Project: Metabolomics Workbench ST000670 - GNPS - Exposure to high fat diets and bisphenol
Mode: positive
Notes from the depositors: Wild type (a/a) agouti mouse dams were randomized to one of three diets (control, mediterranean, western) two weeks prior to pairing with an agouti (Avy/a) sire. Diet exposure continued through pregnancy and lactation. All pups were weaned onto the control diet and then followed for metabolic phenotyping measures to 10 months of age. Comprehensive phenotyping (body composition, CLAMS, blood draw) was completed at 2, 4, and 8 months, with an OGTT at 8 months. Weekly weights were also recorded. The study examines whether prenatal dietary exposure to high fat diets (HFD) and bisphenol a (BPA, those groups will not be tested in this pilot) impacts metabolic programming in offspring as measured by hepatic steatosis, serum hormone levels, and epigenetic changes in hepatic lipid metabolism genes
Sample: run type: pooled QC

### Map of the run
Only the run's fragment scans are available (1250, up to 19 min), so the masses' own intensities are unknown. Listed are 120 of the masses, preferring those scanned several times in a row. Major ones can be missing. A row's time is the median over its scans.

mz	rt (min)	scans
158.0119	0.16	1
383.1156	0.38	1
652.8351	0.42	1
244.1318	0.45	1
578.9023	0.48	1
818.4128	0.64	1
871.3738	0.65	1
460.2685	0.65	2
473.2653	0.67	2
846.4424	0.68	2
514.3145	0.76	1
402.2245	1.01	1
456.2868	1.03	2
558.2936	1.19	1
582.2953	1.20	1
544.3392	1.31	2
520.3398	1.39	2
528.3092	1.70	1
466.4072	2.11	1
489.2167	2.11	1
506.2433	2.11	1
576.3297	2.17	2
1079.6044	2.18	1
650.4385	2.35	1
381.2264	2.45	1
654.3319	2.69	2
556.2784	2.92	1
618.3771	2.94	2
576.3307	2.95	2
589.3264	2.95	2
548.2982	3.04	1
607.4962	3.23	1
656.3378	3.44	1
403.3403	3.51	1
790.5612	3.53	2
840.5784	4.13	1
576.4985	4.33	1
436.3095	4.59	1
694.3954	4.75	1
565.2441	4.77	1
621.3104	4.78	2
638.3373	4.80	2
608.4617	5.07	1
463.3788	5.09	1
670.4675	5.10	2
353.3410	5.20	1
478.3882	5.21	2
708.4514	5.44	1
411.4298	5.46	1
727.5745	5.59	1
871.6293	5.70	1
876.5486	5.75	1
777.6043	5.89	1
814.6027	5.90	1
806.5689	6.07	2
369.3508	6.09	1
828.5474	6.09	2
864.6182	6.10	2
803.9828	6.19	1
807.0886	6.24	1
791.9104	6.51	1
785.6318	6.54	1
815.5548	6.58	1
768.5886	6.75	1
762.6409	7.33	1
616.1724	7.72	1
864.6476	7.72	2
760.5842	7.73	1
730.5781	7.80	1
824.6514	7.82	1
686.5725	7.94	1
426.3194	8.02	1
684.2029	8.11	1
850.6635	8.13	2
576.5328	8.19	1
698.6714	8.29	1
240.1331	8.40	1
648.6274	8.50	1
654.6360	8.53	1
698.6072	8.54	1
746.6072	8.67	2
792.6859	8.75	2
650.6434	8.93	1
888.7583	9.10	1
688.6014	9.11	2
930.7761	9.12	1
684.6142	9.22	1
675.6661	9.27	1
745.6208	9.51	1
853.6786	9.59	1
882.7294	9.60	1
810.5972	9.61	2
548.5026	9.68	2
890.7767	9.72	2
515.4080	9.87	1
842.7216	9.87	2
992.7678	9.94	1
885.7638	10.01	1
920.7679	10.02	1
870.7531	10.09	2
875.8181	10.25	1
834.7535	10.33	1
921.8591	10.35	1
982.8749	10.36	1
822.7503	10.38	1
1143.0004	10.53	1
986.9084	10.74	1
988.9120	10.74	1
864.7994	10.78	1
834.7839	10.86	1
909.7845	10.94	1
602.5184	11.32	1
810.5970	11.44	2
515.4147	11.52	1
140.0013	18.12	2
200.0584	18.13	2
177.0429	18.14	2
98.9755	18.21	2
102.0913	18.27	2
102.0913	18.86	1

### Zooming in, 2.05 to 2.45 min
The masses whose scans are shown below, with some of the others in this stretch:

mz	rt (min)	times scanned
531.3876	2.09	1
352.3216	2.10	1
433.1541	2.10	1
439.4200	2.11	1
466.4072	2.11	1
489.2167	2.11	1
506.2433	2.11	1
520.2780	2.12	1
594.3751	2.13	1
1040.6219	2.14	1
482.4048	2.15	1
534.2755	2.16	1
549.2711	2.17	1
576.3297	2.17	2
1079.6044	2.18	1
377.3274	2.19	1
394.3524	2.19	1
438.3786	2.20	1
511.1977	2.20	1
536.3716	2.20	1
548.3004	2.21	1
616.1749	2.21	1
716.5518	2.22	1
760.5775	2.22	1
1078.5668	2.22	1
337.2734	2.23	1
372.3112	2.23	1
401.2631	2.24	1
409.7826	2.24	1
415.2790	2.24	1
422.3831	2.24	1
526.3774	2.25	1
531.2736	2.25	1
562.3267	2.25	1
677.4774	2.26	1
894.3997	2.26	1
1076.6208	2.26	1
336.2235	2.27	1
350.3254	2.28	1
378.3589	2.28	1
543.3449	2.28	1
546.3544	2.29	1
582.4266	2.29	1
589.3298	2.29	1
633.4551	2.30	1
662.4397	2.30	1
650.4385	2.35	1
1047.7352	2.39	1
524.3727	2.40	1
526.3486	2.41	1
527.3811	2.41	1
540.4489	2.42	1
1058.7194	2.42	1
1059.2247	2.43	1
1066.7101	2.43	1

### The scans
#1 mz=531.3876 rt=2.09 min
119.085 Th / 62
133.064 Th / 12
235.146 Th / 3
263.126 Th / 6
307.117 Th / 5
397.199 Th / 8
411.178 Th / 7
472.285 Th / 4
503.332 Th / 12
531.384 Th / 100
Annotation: Likely formula C27H56O8 ([M+Na]+, ion C27H56NaO8+). Another ion of the same compound would help confirm this.
Annotated peaks:
  531.384 C27H56NaO8+ precursor
  133.064 C9H9O+
  119.085 C9H11+

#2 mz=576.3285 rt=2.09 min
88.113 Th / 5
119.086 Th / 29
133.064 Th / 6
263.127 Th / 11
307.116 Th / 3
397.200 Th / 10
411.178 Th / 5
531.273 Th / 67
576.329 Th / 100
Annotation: Precursor loses C2H7N to 531.273. Tentative formulas, best first: C28H51NO9P+, score 0.59. If right, neutral C28H50NO9P, [M+H]+. If C28H51NO9P+: fragment formulas: 531.273 C26H44O9P+, 411.178 C17H32O9P+, 397.200 C17H34O8P+, 263.127 C15H19O4+, 133.064 C9H9O+, 119.086 C9H11+, 88.113 C5H14N+.

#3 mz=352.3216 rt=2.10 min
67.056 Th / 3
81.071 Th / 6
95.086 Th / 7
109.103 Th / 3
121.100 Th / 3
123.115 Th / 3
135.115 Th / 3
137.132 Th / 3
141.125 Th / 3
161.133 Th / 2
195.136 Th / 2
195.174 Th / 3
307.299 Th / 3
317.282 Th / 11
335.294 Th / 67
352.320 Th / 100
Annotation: Best ion formula, uncertain: C22H42NO2+. This scan alone may not settle the call.
Annotated peaks:
  352.320 C22H42NO2+ precursor
  335.294 C22H39O2+ (loss of NH3)
  317.282 C22H37O+ (loss of H2O + NH3)
  307.299 C21H39O+ (loss of CH3NO)
  137.132 C10H17+
  95.086 C7H11+

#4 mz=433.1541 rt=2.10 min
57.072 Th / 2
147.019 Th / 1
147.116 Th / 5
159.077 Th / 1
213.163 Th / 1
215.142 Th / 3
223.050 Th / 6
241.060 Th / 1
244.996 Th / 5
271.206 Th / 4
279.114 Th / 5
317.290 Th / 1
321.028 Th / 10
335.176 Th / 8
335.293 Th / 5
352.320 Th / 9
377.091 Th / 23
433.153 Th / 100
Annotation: Precursor loses C4H8 to 377.091. Small ions: 147.116 C11H15+.

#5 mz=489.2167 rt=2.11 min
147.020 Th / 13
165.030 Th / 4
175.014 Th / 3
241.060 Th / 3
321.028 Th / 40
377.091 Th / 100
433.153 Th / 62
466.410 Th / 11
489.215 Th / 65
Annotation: Best ion formula, uncertain: C23H39O7P2+. Another ion of the same compound would help confirm this.
Annotated peaks:
  489.215 C23H39O7P2+ precursor
  433.153 C19H31O7P2+ (loss of C4H8)
  377.091 C15H23O7P2+ (loss of C8H16)
  321.028 C11H15O7P2+ (loss of C12H24)
  165.030 C5H10O4P+
  147.020 C5H8O3P+

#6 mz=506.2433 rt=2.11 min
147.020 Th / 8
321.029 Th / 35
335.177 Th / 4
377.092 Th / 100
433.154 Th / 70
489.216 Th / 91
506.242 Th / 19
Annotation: Likely formula C23H38O7P2 ([M+NH4]+, ion C23H42NO7P2+).
Ranked candidates for C23H38O7P2 [M+NH4]+:
  CC(C)(C)c1cc(C(C)(C)C)c(OP2OCC3(CO2)COP(=O)(O)OC3)c(C(C)(C)C)c1 (in silico), p=0.18
  none of these, p=0.82
Annotated peaks:
  506.242 C23H42NO7P2+ precursor
  489.216 C23H39O7P2+ (loss of NH3)
  433.154 C19H31O7P2+ (loss of C4H11N)
  377.092 C15H23O7P2+ (loss of C8H19N)
  321.029 C11H15O7P2+ (loss of C12H27N)
  147.020 C5H8O3P+

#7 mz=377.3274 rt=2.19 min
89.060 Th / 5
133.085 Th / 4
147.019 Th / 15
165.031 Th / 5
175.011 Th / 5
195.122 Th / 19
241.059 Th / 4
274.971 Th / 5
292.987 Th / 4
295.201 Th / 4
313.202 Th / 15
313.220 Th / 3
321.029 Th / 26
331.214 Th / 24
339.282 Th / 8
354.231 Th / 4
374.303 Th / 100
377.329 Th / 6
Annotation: Likely formula C21H44O5 ([M+H]+, ion C21H45O5+).

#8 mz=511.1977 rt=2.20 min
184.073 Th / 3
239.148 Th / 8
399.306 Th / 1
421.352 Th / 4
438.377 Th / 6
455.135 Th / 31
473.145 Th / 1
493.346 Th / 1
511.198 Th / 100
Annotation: Likely formula C23H38O7P2 ([M+Na]+, ion C23H38NaO7P2+). Another ion of the same compound would help confirm this.
Annotated peaks:
  511.198 C23H38NaO7P2+ precursor
  455.135 C19H30NaO7P2+ (loss of C4H8)

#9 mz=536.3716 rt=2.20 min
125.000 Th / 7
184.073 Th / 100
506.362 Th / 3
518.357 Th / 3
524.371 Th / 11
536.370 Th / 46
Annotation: Likely formula C27H54NO7P ([M+H]+, ion C27H55NO7P+). Likely class: Glycerophospholipids.
Annotated peaks:
  536.370 C27H55NO7P+ precursor
  184.073 C5H15NO4P+
  125.000 C2H6O4P+

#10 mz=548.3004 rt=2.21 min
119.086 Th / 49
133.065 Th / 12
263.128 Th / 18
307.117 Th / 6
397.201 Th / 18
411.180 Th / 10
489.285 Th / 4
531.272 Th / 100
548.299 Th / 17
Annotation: Likely formula C33H38O6 ([M+NH4]+, ion C33H42NO6+).
Annotated peaks:
  548.299 C33H42NO6+ precursor
  531.272 C33H39O6+ (loss of NH3)
  411.180 C24H27O6+ (loss of C9H15N)
  397.201 C24H29O5+ (loss of C9H13NO)
  307.117 C16H19O6+
  263.128 C15H19O4+
  133.065 C9H9O+
  119.086 C9H11+

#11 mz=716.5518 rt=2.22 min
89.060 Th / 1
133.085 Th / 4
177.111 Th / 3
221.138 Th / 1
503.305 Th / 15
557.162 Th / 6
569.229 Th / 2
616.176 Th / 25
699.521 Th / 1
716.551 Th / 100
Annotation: Likely formula C36H74O12 ([M+NH4]+, ion C36H78NO12+).

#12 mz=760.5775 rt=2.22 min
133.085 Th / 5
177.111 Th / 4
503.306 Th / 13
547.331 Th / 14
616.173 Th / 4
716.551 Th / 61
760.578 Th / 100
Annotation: Best ion formula, uncertain: C38H82NO13+. This scan alone may not settle the call.

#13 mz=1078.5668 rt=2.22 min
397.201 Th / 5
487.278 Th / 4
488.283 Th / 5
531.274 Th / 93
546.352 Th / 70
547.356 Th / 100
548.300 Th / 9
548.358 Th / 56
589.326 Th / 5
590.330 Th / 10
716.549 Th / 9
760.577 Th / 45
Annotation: Comes out with scan 10, and together they fit one molecule, C33H38O6, as [M+NH4]+ there and [2M+NH4]+ here. That would make the ion C66H80NO12+.

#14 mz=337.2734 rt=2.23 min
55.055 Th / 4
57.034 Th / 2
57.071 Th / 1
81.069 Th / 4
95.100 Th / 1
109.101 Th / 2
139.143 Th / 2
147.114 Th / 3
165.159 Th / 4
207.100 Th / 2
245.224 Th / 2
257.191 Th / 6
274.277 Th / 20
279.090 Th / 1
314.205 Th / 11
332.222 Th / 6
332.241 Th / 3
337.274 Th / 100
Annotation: Best ion formula, uncertain: C21H37O3+.

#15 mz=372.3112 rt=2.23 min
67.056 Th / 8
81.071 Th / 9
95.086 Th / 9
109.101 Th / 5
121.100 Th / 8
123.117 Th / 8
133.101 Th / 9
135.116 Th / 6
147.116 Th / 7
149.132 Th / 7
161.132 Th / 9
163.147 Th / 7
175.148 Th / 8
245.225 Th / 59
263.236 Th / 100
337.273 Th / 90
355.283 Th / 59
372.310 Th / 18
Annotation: Lipid MG 18:2 (C21H38O4, [M+NH4]+); chains and positions are not fixed.
Annotated peaks:
  372.310 C21H42NO4+ precursor
  355.283 C21H39O4+ (loss of NH3)
  337.273 C21H37O3+ (loss of H2O + NH3)
  263.236 C18H31O+
  245.225 C18H29+
  175.148 C13H19+
  161.132 C12H17+
  149.132 C11H17+
  147.116 C11H15+
  135.116 C10H15+
  133.101 C10H13+
  123.117 C9H15+
  121.100 C9H13+
  109.101 C8H13+
  95.086 C7H11+

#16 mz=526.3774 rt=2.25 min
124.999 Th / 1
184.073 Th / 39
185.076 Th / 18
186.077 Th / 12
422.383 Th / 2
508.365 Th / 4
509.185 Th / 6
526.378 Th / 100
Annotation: Best ion formula, uncertain: C26H55NO7P+. What was isolated is the M+2 isotope of that ion.

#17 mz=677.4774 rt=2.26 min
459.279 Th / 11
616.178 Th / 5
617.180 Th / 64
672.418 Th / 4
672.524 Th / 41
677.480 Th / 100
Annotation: Best ion formula, uncertain: C34H70NaO11+. Another ion of the same compound would help confirm this.

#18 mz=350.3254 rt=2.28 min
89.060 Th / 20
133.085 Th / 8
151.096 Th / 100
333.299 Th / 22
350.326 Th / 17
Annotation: [M+NH4]+ of C19H40O4; a weak lead is 2-[2-(2-tridecoxyethoxy)ethoxy]ethanol, CCCCCCCCCCCCCOCCOCCOCCO or something close to it. Likely class: Organooxygen compounds.
Annotated peaks:
  350.326 C19H44NO4+ precursor
  333.299 C19H41O4+ (loss of NH3)
  151.096 C6H15O4+ (loss of C13H29N)

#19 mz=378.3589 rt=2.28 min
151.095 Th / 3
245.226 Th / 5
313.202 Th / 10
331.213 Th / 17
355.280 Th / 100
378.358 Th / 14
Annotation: Best ion formula, uncertain: C21H48NO4+. This scan alone may not settle the call. Much of the strong signal is not assigned to this ion.

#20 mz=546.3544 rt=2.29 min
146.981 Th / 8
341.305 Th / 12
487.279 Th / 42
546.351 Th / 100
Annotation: Probably LPC 18:0, C26H54NO7P, as [M+Na]+.
Annotated peaks:
  546.351 C26H54NNaO7P+ precursor
  487.279 C23H45NaO7P+ (loss of C3H9N)
  341.305 C21H41O3+
  146.981 C2H5NaO4P+

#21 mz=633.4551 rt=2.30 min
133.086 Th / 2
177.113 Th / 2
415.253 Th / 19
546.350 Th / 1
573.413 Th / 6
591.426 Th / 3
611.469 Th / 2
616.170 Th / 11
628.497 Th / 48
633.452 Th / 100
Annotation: Best ion formula, uncertain: C32H66NaO10+. Another ion of the same compound would help confirm this.

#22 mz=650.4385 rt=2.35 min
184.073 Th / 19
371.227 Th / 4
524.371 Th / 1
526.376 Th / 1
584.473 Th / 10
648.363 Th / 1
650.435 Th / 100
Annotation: Probably PS O-27:1, C33H64NO9P, as [M+H]+.
Annotated peaks:
  650.435 C33H65NO9P+ precursor
  524.371 C26H55NO7P+ (loss of C7H10O2)
  184.073 C5H15NO4P+

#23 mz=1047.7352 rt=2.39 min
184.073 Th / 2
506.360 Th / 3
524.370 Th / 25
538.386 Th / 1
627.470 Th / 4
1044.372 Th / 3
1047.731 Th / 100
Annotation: Composition C52H109N2O14P2+; not identified further.

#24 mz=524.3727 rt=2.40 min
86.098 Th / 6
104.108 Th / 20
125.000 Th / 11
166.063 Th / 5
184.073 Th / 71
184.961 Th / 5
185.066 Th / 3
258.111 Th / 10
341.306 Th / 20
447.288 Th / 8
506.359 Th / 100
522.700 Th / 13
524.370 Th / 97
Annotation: LPC 18:0, C26H54NO7P, [M+H]+; lysophosphatidylcholine by its class-specific fragments.
Annotated peaks:
  524.370 C26H55NO7P+ precursor
  506.359 C26H53NO6P+ (loss of H2O)
  447.288 C23H44O6P+
  341.306 C21H41O3+ (loss of C5H14NO4P)
  258.111 C8H21NO6P+
  184.073 C5H15NO4P+
  166.063 C5H13NO3P+
  125.000 C2H6O4P+

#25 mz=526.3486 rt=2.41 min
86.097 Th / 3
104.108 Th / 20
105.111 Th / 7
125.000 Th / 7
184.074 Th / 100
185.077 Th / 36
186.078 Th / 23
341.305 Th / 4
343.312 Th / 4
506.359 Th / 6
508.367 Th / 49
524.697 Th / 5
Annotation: Likely formula C25H52NO8P ([M+H]+, ion C25H53NO8P+). Likely class: Glycerophospholipids.
Annotated peaks:
  184.074 C5H15NO4P+
  125.000 C2H6O4P+
  104.108 C5H14NO+

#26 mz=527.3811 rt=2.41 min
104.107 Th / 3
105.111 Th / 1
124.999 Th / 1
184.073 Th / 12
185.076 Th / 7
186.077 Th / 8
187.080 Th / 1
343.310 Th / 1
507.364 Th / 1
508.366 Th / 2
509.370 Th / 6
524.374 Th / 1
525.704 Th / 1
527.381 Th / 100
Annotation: Precursor loses H2O to 509.370. Tentative formulas, best first: C25H56N2O7P+, score 0.73. If right, neutral C25H55N2O7P, [M+H]+. If C25H56N2O7P+: assigned product ions: 509.370 C25H54N2O6P+, 343.310 C23H39N2+, 186.077 C8H12NO4+, 184.073 C5H15NO4P+, 124.999 C2H6O4P+, 104.107 C5H14NO+.

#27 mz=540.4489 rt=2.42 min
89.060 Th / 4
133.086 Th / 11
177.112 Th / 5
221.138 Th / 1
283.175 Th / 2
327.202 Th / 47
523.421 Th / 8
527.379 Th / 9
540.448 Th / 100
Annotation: Likely formula C28H58O8 ([M+NH4]+, ion C28H62NO8+).
Ranked candidates for C28H58O8 [M+NH4]+:
  CCCCCCCCCCCCCCOCCOCCOCCOCCOCCOCCOCCO, p=0.26
  CCCCCCCCCCCCC(C)OCCOCCOCCOCCOCCOCCOCCO (in silico), p=0.06
  none of these, p=0.68
Annotated peaks:
  540.448 C28H62NO8+ precursor
  523.421 C28H59O8+ (loss of NH3)
  327.202 C14H31O8+

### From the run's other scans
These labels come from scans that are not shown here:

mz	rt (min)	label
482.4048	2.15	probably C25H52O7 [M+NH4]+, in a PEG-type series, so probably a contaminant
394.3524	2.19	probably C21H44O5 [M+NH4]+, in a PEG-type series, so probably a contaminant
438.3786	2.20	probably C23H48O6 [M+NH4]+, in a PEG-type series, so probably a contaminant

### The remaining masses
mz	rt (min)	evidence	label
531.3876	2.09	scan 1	probably C27H56O8 [M+Na]+
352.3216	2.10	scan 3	tentatively C22H42NO2+
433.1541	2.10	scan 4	unknown
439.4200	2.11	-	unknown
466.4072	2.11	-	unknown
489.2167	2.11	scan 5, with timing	probably [M+H]+ of the molecule that gives 506.2433 (C23H38O7P2)
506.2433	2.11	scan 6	probably C23H38O7P2 [M+NH4]+
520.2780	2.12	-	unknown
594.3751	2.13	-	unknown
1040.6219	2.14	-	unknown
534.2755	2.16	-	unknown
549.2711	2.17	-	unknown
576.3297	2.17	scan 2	unknown
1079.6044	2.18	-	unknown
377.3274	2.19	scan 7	probably C21H44O5 [M+H]+
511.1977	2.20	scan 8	probably C23H38O7P2 [M+Na]+
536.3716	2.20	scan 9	probably C27H54NO7P [M+H]+
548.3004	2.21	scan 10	probably C33H38O6 [M+NH4]+
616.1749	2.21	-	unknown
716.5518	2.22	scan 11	probably C36H74O12 [M+NH4]+
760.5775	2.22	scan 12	tentatively C38H82NO13+
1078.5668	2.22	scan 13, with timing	probably [2M+NH4]+ of the molecule that gives 548.3004 (C33H38O6)
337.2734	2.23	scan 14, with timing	probably [M+H-H2O]+ of the molecule that gives 372.3112 (MG 18:2)
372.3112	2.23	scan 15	MG 18:2, C21H38O4 [M+NH4]+
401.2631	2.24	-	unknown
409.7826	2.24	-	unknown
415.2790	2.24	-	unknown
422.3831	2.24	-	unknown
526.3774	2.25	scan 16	perhaps an isotope peak of C26H55NO7P+
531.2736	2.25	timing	probably [M+H]+ of the molecule that gives 548.3004 (C33H38O6)
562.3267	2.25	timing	probably [M+K]+ of the molecule that gives 546.3544 (likely LPC 18:0)
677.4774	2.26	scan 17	tentatively C34H70NaO11+
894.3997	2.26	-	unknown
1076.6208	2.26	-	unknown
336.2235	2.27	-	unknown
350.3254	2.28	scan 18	tentatively 2-[2-(2-tridecoxyethoxy)ethoxy]ethanol or an isomer, C19H40O4 [M+NH4]+, usually a lab contaminant
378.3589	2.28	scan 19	tentatively C21H48NO4+ (the spectrum may be mixed)
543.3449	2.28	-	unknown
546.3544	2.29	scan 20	likely LPC 18:0, C26H54NO7P [M+Na]+
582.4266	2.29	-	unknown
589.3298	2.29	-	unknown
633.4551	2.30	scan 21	tentatively C32H66NaO10+
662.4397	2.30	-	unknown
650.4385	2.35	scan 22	likely PS O-27:1, C33H64NO9P [M+H]+
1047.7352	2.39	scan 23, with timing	probably [2M+H]+ of the molecule that gives 524.3727 (LPC 18:0)
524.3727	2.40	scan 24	LPC 18:0, C26H54NO7P [M+H]+
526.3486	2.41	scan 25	probably C25H52NO8P [M+H]+
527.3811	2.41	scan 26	unknown
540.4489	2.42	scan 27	probably C28H58O8 [M+NH4]+
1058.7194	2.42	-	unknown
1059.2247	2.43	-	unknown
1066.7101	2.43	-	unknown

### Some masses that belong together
- At 2.11 min, 2 masses probably come from one molecule, C23H38O7P2: 506.2433 [M+NH4]+ and 489.2167 [M+H]+.
- At 2.21 min, 3 masses probably come from one molecule, C33H38O6: 548.3004 [M+NH4]+, 531.2736 [M+H]+ and 1078.5668 [2M+NH4]+.
- At 2.23 min, 2 masses probably come from one molecule, MG 18:2 (C21H38O4): 372.3112 [M+NH4]+ and 337.2734 [M+H-H2O]+.
- At 2.29 min, 2 masses probably come from one molecule, likely LPC 18:0 (C26H54NO7P): 546.3544 [M+Na]+ and 562.3267 [M+K]+.
- At 2.40 min, 2 masses probably come from one molecule, LPC 18:0 (C26H54NO7P): 524.3727 [M+H]+ and 1047.7352 [2M+H]+.